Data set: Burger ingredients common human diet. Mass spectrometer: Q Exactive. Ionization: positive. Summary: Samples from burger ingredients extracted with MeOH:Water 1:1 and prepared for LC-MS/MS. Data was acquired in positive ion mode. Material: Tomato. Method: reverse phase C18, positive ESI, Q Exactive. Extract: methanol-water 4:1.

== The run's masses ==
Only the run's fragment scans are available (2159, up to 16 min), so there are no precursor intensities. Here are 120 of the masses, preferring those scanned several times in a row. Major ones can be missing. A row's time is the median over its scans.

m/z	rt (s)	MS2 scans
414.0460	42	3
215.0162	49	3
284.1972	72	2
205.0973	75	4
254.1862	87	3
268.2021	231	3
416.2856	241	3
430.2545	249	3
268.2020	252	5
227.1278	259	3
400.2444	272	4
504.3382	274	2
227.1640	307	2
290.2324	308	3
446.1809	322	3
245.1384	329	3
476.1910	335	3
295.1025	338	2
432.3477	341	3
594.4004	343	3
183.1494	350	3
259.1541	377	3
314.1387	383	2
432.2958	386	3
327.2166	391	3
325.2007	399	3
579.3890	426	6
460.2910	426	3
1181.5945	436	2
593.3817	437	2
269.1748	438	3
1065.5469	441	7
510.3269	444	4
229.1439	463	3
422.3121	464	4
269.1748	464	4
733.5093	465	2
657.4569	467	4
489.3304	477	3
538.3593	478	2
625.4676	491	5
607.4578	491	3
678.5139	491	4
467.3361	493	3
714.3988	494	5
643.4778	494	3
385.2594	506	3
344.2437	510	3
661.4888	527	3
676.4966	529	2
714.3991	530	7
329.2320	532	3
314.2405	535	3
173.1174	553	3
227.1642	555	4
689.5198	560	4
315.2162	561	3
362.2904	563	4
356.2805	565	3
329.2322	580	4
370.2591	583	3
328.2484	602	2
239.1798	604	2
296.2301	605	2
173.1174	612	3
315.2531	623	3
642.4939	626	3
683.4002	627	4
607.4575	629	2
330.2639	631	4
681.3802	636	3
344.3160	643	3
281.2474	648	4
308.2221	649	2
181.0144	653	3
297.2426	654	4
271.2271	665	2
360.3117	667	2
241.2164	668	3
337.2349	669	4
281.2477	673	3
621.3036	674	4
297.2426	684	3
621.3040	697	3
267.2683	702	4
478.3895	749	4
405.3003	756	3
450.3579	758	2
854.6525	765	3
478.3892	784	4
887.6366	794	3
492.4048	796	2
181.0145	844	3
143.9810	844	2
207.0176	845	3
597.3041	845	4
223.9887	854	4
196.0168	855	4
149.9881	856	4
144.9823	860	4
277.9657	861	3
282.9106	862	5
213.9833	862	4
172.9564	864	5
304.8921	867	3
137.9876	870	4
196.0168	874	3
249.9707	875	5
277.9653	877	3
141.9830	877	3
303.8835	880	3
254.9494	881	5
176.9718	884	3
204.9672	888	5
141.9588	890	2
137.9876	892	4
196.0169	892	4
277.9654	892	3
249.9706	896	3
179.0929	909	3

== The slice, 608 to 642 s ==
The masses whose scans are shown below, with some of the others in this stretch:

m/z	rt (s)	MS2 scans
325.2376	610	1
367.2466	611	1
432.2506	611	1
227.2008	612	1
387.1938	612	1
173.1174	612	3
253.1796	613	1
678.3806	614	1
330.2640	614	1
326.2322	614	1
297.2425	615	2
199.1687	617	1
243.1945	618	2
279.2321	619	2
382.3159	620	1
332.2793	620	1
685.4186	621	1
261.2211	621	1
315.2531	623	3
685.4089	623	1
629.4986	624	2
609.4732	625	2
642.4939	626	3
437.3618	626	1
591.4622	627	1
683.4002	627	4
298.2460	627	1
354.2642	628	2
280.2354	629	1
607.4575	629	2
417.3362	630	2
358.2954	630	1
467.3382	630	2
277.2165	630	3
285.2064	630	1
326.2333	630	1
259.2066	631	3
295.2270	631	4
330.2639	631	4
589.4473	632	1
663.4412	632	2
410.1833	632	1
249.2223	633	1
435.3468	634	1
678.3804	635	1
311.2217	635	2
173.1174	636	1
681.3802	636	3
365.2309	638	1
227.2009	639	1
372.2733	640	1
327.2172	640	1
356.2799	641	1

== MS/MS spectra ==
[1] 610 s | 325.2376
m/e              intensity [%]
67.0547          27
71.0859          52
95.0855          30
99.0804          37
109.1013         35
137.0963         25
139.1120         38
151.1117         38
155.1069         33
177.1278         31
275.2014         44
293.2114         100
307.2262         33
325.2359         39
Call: A weak lead: FA 18:3;O2 methyl ester, C19H32O4, [M+H]+. Estimated probability 0.52.
Peaks: 67.0547 = C5H7+; 71.0859 = C5H11+; 95.0855 = C7H11+; 99.0804 = C6H11O+; 109.1013 = C8H13+; 137.0963 = C9H13O+; 139.1120 = C9H15O+; 151.1117 = C10H15O+; 155.1069 = C9H15O2+; 177.1278 = C12H17O+; 275.2014 = C18H27O2+; 293.2114 = C18H29O3+ (loss of CH4O); 307.2262 = C19H31O3+ (loss of H2O); 325.2359 = C19H33O4+ (precursor)

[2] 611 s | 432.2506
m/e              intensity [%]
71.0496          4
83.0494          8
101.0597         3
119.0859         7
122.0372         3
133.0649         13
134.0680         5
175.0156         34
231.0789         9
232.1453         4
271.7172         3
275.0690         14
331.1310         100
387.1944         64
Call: Losses from the precursor: C2H7N to 387.1944. Low-mass fragments fit 119.0859 C9H11+, 83.0494 C5H7O+. Formula candidates: C21H39NO6P+ 0.48. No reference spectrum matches.

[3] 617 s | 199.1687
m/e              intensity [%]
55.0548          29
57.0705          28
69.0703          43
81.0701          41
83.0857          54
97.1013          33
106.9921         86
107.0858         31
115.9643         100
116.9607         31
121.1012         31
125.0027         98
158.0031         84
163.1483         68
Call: The ion is C12H23O2+. Some main peaks are unassigned, so the spectrum may be mixed.

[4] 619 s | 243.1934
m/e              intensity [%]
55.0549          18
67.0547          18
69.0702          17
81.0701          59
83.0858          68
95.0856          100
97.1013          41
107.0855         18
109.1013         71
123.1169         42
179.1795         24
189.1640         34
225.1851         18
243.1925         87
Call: No formula scored well. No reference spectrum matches.

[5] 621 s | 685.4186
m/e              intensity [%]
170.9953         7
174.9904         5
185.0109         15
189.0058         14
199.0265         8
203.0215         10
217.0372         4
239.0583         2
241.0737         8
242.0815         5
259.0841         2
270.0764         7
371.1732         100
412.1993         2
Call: Formula candidates: C35H62N2O9P+ 0.11. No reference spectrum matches.

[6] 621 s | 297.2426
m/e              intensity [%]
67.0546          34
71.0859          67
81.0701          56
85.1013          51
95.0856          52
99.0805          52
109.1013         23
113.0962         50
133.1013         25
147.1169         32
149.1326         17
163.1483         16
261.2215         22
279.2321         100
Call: The ion is C18H33O3+. Estimated probability 1.00.
Peaks: 67.0546 = C5H7+; 71.0859 = C5H11+; 81.0701 = C6H9+; 85.1013 = C6H13+; 95.0856 = C7H11+; 99.0805 = C6H11O+; 109.1013 = C8H13+; 113.0962 = C7H13O+; 147.1169 = C11H15+; 149.1326 = C11H17+; 163.1483 = C12H19+; 261.2215 = C18H29O+ (loss of 2 H2O); 279.2321 = C18H31O2+ (loss of H2O)

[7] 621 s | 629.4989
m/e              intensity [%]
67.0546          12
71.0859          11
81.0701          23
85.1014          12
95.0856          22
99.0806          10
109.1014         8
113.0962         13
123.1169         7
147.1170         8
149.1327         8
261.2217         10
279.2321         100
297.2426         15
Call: The ion is C36H69O8+. Estimated probability 0.96.
Peaks: 67.0546 = C5H7+; 71.0859 = C5H11+; 81.0701 = C6H9+; 85.1014 = C6H13+; 95.0856 = C7H11+; 99.0806 = C6H11O+; 109.1014 = C8H13+; 113.0962 = C7H13O+; 123.1169 = C9H15+; 147.1170 = C11H15+; 149.1327 = C11H17+; 261.2217 = C18H29O+; 279.2321 = C18H31O2+; 297.2426 = C18H33O3+

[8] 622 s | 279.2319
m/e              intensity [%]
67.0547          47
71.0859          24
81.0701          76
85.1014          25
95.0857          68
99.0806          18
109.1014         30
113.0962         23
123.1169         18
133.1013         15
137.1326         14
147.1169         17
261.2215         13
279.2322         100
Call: The ion is C18H31O2+. Estimated probability 1.00. Class: Fatty Acyls.
Peaks: 67.0547 = C5H7+; 71.0859 = C5H11+; 81.0701 = C6H9+; 85.1014 = C6H13+; 95.0857 = C7H11+; 99.0806 = C6H11O+; 109.1014 = C8H13+; 113.0962 = C7H13O+; 123.1169 = C9H15+; 137.1326 = C10H17+; 147.1169 = C11H15+; 261.2215 = C18H29O+ (loss of H2O); 279.2322 = C18H31O2+ (precursor)

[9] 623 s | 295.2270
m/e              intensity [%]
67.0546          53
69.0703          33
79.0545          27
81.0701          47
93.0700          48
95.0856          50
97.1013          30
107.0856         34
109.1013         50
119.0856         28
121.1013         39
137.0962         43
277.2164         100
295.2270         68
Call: The ion is C18H31O3+. Estimated probability 1.00.
Peaks: 67.0546 = C5H7+; 69.0703 = C5H9+; 79.0545 = C6H7+; 81.0701 = C6H9+; 93.0700 = C7H9+; 95.0856 = C7H11+; 97.1013 = C7H13+; 107.0856 = C8H11+; 109.1013 = C8H13+; 119.0856 = C9H11+; 137.0962 = C9H13O+; 277.2164 = C18H29O2+ (loss of H2O); 295.2270 = C18H31O3+ (precursor)

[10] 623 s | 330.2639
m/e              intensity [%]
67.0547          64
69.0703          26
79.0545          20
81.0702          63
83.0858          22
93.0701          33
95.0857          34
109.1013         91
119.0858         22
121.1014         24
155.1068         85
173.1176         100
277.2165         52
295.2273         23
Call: The ion is C18H36NO4+. Estimated probability 1.00.
Peaks: 67.0547 = C5H7+; 69.0703 = C5H9+; 79.0545 = C6H7+; 81.0702 = C6H9+; 83.0858 = C6H11+; 93.0701 = C7H9+; 95.0857 = C7H11+; 109.1013 = C8H13+; 119.0858 = C9H11+; 155.1068 = C9H15O2+; 173.1176 = C9H17O3+; 277.2165 = C18H29O2+ (loss of 2 H2O + NH3); 295.2273 = C18H31O3+ (loss of H2O + NH3)

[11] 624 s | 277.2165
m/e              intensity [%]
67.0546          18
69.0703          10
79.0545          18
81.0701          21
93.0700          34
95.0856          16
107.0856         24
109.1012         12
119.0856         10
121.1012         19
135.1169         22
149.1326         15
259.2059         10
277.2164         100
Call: The ion is C18H29O2+. Estimated probability 1.00.
Peaks: 67.0546 = C5H7+; 69.0703 = C5H9+; 79.0545 = C6H7+; 81.0701 = C6H9+; 93.0700 = C7H9+; 95.0856 = C7H11+; 107.0856 = C8H11+; 109.1012 = C8H13+; 119.0856 = C9H11+; 135.1169 = C10H15+; 149.1326 = C11H17+; 259.2059 = C18H27O+ (loss of H2O); 277.2164 = C18H29O2+ (precursor)

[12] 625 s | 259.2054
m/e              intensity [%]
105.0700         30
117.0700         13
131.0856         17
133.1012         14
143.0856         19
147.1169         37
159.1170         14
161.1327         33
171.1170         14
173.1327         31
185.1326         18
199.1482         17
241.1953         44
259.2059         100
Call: The ion is C18H27O+. Estimated probability 1.00. Class: Fatty Acyls.
Peaks: 105.0700 = C8H9+; 117.0700 = C9H9+; 131.0856 = C10H11+; 143.0856 = C11H11+; 147.1169 = C11H15+; 159.1170 = C12H15+; 161.1327 = C12H17+ (loss of C6H10O); 171.1170 = C13H15+ (loss of C5H12O); 173.1327 = C13H17+ (loss of C5H10O); 185.1326 = C14H17+ (loss of C4H10O); 199.1482 = C15H19+ (loss of C3H8O); 241.1953 = C18H25+ (loss of H2O); 259.2059 = C18H27O+ (precursor)

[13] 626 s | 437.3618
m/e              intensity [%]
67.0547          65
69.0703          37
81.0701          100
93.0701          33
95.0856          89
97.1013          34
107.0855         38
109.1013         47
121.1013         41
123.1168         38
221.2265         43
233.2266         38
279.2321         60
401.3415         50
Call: The ion is C27H49O4+. Estimated probability 0.98. Class: Fatty Acyls.
Possible structures for C27H48O4 [M+H]+ (probability): 11% 3-[(9Z,12Z)-octadeca-9,12-dienoyl]oxynonanoic acid, CCCCCC=CCC=CCCCCCCCC(=O)OC(CCCCCC)CC(=O)O; 4% 8-nonanoyloxyoctadeca-9,12-dienoic acid, CCCCCC=CCC=CC(CCCCCCC(=O)O)OC(=O)CCCCCCCC; 3% 3-[(10Z,13Z)-nonadeca-10,13-dienoyl]oxyoctanoic acid, CCCCCC=CCC=CCCCCCCCCC(=O)OC(CCCCC)CC(=O)O; 82% none of these
Peaks: 67.0547 = C5H7+; 69.0703 = C5H9+; 81.0701 = C6H9+; 93.0701 = C7H9+; 95.0856 = C7H11+; 97.1013 = C7H13+; 107.0855 = C8H11+; 109.1013 = C8H13+; 123.1168 = C9H15+; 221.2265 = C16H29+; 233.2266 = C17H29+; 279.2321 = C18H31O2+; 401.3415 = C27H45O2+ (loss of 2 H2O)

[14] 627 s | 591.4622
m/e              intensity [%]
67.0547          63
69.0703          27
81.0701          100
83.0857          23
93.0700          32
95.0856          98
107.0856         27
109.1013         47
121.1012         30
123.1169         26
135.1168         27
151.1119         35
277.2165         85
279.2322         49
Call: The ion is C36H63O6+. Estimated probability 0.99.
Peaks: 67.0547 = C5H7+; 69.0703 = C5H9+; 81.0701 = C6H9+; 83.0857 = C6H11+; 93.0700 = C7H9+; 95.0856 = C7H11+; 107.0856 = C8H11+; 109.1013 = C8H13+; 123.1169 = C9H15+; 135.1168 = C10H15+; 151.1119 = C10H15O+; 277.2165 = C18H29O2+; 279.2322 = C18H31O2+

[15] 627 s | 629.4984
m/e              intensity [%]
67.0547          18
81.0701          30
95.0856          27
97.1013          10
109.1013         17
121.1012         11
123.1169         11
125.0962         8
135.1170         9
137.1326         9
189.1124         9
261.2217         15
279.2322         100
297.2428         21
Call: The ion is C36H69O8+. Estimated probability 0.99.
Peaks: 67.0547 = C5H7+; 81.0701 = C6H9+; 95.0856 = C7H11+; 97.1013 = C7H13+; 109.1013 = C8H13+; 123.1169 = C9H15+; 125.0962 = C8H13O+; 135.1170 = C10H15+; 137.1326 = C10H17+; 189.1124 = C9H17O4+; 261.2217 = C18H29O+; 279.2322 = C18H31O2+; 297.2428 = C18H33O3+

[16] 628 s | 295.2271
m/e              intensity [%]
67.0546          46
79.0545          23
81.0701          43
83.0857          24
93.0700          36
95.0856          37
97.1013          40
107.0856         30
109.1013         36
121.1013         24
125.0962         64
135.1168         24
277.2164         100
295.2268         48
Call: The ion is C18H31O3+. Estimated probability 1.00.
Peaks: 67.0546 = C5H7+; 79.0545 = C6H7+; 81.0701 = C6H9+; 83.0857 = C6H11+; 93.0700 = C7H9+; 95.0856 = C7H11+; 97.1013 = C7H13+; 107.0856 = C8H11+; 109.1013 = C8H13+; 125.0962 = C8H13O+; 135.1168 = C10H15+; 277.2164 = C18H29O2+ (loss of H2O); 295.2268 = C18H31O3+ (precursor)

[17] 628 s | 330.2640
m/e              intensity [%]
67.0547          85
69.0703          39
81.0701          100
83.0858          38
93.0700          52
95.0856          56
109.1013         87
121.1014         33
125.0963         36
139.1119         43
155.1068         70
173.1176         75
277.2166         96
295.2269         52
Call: The ion is C18H36NO4+. Estimated probability 1.00.
Peaks: 67.0547 = C5H7+; 69.0703 = C5H9+; 81.0701 = C6H9+; 83.0858 = C6H11+; 93.0700 = C7H9+; 95.0856 = C7H11+; 109.1013 = C8H13+; 125.0963 = C8H13O+; 139.1119 = C9H15O+; 155.1068 = C9H15O2+; 173.1176 = C9H17O3+; 277.2166 = C18H29O2+ (loss of 2 H2O + NH3); 295.2269 = C18H31O3+ (loss of H2O + NH3)

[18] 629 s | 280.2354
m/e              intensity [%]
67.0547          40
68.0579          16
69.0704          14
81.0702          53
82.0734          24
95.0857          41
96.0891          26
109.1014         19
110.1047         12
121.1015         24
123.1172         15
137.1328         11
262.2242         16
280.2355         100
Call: The ion is C18H31O2+. Estimated probability 0.98. Class: Fatty Acyls. What was isolated is the M+1 isotope of that ion.

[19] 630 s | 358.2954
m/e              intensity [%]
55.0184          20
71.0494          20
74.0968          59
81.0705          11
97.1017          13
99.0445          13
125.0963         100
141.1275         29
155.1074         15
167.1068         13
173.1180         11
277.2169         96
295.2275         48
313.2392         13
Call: The ion is C20H40NO4+. Estimated probability 0.95.
Peaks: 55.0184 = C3H3O+; 71.0494 = C4H7O+; 81.0705 = C6H9+; 97.1017 = C7H13+; 99.0445 = C5H7O2+; 125.0963 = C8H13O+; 141.1275 = C9H17O+; 155.1074 = C9H15O2+; 167.1068 = C10H15O2+; 173.1180 = C9H17O3+; 277.2169 = C18H29O2+; 295.2275 = C18H31O3+

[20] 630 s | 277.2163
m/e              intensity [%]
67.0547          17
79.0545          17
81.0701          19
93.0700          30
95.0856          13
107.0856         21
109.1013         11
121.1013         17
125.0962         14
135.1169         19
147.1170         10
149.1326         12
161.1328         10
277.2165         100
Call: The ion is C18H29O2+. Estimated probability 1.00.
Peaks: 67.0547 = C5H7+; 79.0545 = C6H7+; 81.0701 = C6H9+; 93.0700 = C7H9+; 95.0856 = C7H11+; 107.0856 = C8H11+; 109.1013 = C8H13+; 125.0962 = C8H13O+; 135.1169 = C10H15+; 147.1170 = C11H15+; 149.1326 = C11H17+; 161.1328 = C12H17+; 277.2165 = C18H29O2+ (precursor)

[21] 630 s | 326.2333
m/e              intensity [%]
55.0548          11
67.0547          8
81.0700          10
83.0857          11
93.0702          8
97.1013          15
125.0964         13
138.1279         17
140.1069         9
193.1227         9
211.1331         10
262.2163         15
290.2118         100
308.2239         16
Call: The ion is C18H32NO4+. Estimated probability 0.97.
Peaks: 55.0548 = C4H7+; 67.0547 = C5H7+; 81.0700 = C6H9+; 83.0857 = C6H11+; 93.0702 = C7H9+; 97.1013 = C7H13+; 125.0964 = C8H13O+; 138.1279 = C9H16N+; 140.1069 = C8H14NO+; 193.1227 = C12H17O2+; 211.1331 = C12H19O3+; 262.2163 = C17H28NO+ (loss of CH2O2 + H2O); 290.2118 = C18H28NO2+ (loss of 2 H2O)

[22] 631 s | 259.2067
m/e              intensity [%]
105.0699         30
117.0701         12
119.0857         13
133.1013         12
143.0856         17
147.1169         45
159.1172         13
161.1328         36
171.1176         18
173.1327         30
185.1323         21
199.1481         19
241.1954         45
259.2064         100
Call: The ion is C18H27O+. Estimated probability 1.00. Class: Fatty Acyls.
Peaks: 105.0699 = C8H9+; 117.0701 = C9H9+; 119.0857 = C9H11+; 143.0856 = C11H11+; 147.1169 = C11H15+; 159.1172 = C12H15+; 161.1328 = C12H17+ (loss of C6H10O); 171.1176 = C13H15+ (loss of C5H12O); 173.1327 = C13H17+ (loss of C5H10O); 185.1323 = C14H17+ (loss of C4H10O); 199.1481 = C15H19+ (loss of C3H8O); 241.1954 = C18H25+ (loss of H2O); 259.2064 = C18H27O+ (precursor)

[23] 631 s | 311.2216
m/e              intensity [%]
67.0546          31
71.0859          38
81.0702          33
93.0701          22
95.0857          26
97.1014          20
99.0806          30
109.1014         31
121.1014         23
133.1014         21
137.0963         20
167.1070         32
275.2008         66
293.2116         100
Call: The ion is C18H31O4+. Estimated probability 1.00.
Peaks: 67.0546 = C5H7+; 71.0859 = C5H11+; 81.0702 = C6H9+; 93.0701 = C7H9+; 95.0857 = C7H11+; 97.1014 = C7H13+; 99.0806 = C6H11O+; 109.1014 = C8H13+; 137.0963 = C9H13O+; 167.1070 = C10H15O2+; 275.2008 = C18H27O2+ (loss of 2 H2O); 293.2116 = C18H29O3+ (loss of H2O)

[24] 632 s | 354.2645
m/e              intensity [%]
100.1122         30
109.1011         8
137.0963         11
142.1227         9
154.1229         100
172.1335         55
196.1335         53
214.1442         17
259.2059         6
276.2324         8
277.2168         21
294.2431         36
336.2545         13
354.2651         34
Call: The ion is C20H36NO4+. Estimated probability 0.98.
Peaks: 100.1122 = C6H14N+; 109.1011 = C8H13+; 137.0963 = C9H13O+; 142.1227 = C8H16NO+; 154.1229 = C9H16NO+; 172.1335 = C9H18NO2+; 196.1335 = C11H18NO2+; 214.1442 = C11H20NO3+; 259.2059 = C18H27O+; 276.2324 = C18H30NO+ (loss of C2H6O3); 277.2168 = C18H29O2+ (loss of C2H7NO2); 294.2431 = C18H32NO2+ (loss of C2H4O2); 336.2545 = C20H34NO3+ (loss of H2O); 354.2651 = C20H36NO4+ (precursor)

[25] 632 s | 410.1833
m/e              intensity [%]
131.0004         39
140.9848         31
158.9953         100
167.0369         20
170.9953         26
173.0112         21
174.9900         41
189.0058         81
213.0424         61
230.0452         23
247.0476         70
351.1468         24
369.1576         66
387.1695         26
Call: Likely metal adduct ion. Estimated probability 0.63.

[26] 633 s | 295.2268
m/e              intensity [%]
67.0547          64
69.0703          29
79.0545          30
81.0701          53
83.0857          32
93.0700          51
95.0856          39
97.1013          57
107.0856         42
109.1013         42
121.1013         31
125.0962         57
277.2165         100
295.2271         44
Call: The ion is C18H31O3+. Estimated probability 1.00.
Peaks: 67.0547 = C5H7+; 69.0703 = C5H9+; 79.0545 = C6H7+; 81.0701 = C6H9+; 83.0857 = C6H11+; 93.0700 = C7H9+; 95.0856 = C7H11+; 97.1013 = C7H13+; 107.0856 = C8H11+; 109.1013 = C8H13+; 125.0962 = C8H13O+; 277.2165 = C18H29O2+ (loss of H2O); 295.2271 = C18H31O3+ (precursor)

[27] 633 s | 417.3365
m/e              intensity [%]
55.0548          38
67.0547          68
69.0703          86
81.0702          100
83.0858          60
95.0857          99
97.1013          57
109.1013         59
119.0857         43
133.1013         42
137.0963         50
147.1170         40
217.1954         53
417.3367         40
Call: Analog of 4,5,9,9,13,20,20-heptamethyl-24-oxahexacyclo[17.3.2.0<1,18>.0<4,17>.0<5,14>.0< 8,13>]tetracos-10-yl acetate (CC(=O)OC1CCC2(C)C(CCC3(C)C2CCC2C4C5OCC4(CCC5(C)C)CCC23C)C1(C)C); mass difference -68.0626, -C5H8. (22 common, 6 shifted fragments) So [M+H]+ of C27H44O3. The formula is firmer than the structure.
Peaks: 55.0548 = C4H7+; 67.0547 = C5H7+; 69.0703 = C5H9+; 81.0702 = C6H9+; 83.0858 = C6H11+; 95.0857 = C7H11+; 97.1013 = C7H13+; 109.1013 = C8H13+; 119.0857 = C9H11+; 147.1170 = C11H15+; 217.1954 = C16H25+; 417.3367 = C27H45O3+ (precursor)

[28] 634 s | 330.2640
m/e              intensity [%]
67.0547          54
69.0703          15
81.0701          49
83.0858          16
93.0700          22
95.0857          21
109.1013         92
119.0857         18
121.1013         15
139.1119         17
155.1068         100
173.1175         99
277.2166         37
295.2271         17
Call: The ion is C18H36NO4+. Estimated probability 1.00.
Peaks: 67.0547 = C5H7+; 69.0703 = C5H9+; 81.0701 = C6H9+; 83.0858 = C6H11+; 93.0700 = C7H9+; 95.0857 = C7H11+; 109.1013 = C8H13+; 119.0857 = C9H11+; 139.1119 = C9H15O+; 155.1068 = C9H15O2+; 173.1175 = C9H17O3+; 277.2166 = C18H29O2+ (loss of 2 H2O + NH3); 295.2271 = C18H31O3+ (loss of H2O + NH3)

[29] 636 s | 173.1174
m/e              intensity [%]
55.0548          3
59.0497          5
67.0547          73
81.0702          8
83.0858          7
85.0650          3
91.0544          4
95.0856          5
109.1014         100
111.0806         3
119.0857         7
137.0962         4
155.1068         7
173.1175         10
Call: The ion is C9H17O3+. Estimated probability 1.00.
Peaks: 59.0497 = C3H7O+; 67.0547 = C5H7+; 81.0702 = C6H9+ (loss of C3H8O3); 83.0858 = C6H11+ (loss of C3H6O3); 95.0856 = C7H11+ (loss of C2H6O3); 109.1014 = C8H13+ (loss of CH2O2 + H2O); 119.0857 = C9H11+ (loss of 3 H2O); 155.1068 = C9H15O2+ (loss of H2O); 173.1175 = C9H17O3+ (precursor)

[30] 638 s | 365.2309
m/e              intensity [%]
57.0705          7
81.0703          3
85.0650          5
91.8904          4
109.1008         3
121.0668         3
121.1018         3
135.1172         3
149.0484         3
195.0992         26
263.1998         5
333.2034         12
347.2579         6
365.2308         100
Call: Low-mass fragments fit 135.1172 C10H15+, 109.1008 C8H13+, 85.0650 C5H9O+, 81.0703 C6H9+, 57.0705 C4H9+. No formula scored well. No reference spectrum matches.

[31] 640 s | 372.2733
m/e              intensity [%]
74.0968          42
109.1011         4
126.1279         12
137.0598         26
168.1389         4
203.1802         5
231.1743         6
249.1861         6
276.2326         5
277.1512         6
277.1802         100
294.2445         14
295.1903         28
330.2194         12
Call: Low-mass fragments fit 126.1279 C8H16N+, 74.0968 C4H12N+. Formula candidates: C20H38NO5+ 0.15. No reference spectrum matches.

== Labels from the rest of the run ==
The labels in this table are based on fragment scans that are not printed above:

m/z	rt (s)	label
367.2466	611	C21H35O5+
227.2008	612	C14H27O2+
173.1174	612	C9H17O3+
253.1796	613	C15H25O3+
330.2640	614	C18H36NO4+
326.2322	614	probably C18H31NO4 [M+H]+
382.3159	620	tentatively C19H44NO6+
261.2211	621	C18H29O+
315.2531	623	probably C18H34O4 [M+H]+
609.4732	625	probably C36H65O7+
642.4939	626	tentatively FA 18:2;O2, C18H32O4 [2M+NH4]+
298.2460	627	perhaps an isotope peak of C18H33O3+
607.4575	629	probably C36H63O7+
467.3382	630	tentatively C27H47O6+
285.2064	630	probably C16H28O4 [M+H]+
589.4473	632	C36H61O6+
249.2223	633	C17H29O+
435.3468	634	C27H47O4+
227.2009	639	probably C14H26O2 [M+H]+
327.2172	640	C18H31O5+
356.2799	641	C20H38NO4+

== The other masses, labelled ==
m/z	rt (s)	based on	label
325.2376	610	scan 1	tentatively FA 18:3;O2 methyl ester, C19H32O4 [M+H]+
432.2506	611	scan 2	unlabelled
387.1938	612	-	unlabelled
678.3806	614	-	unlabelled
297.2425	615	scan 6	C18H33O3+
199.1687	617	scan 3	probably C12H23O2+ (the spectrum may be mixed)
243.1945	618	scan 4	unlabelled
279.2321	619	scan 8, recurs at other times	C18H31O2+ (perhaps background, or a peak's tail)
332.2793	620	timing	probably [M+NH4]+ of the molecule that gives 315.2531 (C18H34O4)
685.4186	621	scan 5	unlabelled
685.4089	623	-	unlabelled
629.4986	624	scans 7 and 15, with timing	probably [2M+H]+ of the molecule that gives 315.2531 (C18H34O4)
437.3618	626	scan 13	C27H49O4+
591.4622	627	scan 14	C36H63O6+
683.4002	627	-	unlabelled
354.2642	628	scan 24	C20H36NO4+
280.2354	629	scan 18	perhaps an isotope peak of C18H31O2+
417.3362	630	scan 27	probably C27H44O3 [M+H]+
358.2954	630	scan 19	C20H40NO4+
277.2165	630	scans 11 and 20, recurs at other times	C18H29O2+ (perhaps background, or a peak's tail)
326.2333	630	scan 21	C18H32NO4+
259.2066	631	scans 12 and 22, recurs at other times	C18H27O+ (perhaps background, or a peak's tail)
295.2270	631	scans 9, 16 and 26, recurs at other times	C18H31O3+ (perhaps background, or a peak's tail)
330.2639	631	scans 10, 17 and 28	C18H36NO4+
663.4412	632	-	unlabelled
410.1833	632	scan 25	probably a metal adduct ion
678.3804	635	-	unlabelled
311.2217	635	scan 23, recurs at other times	C18H31O4+ (perhaps background, or a peak's tail)
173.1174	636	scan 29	C9H17O3+
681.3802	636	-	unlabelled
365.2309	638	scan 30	unlabelled
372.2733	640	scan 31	unlabelled

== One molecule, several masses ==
- At 623 s, 3 masses probably come from one molecule, C18H34O4: 315.2531 [M+H]+, 332.2793 [M+NH4]+ and 629.4986 [2M+H]+.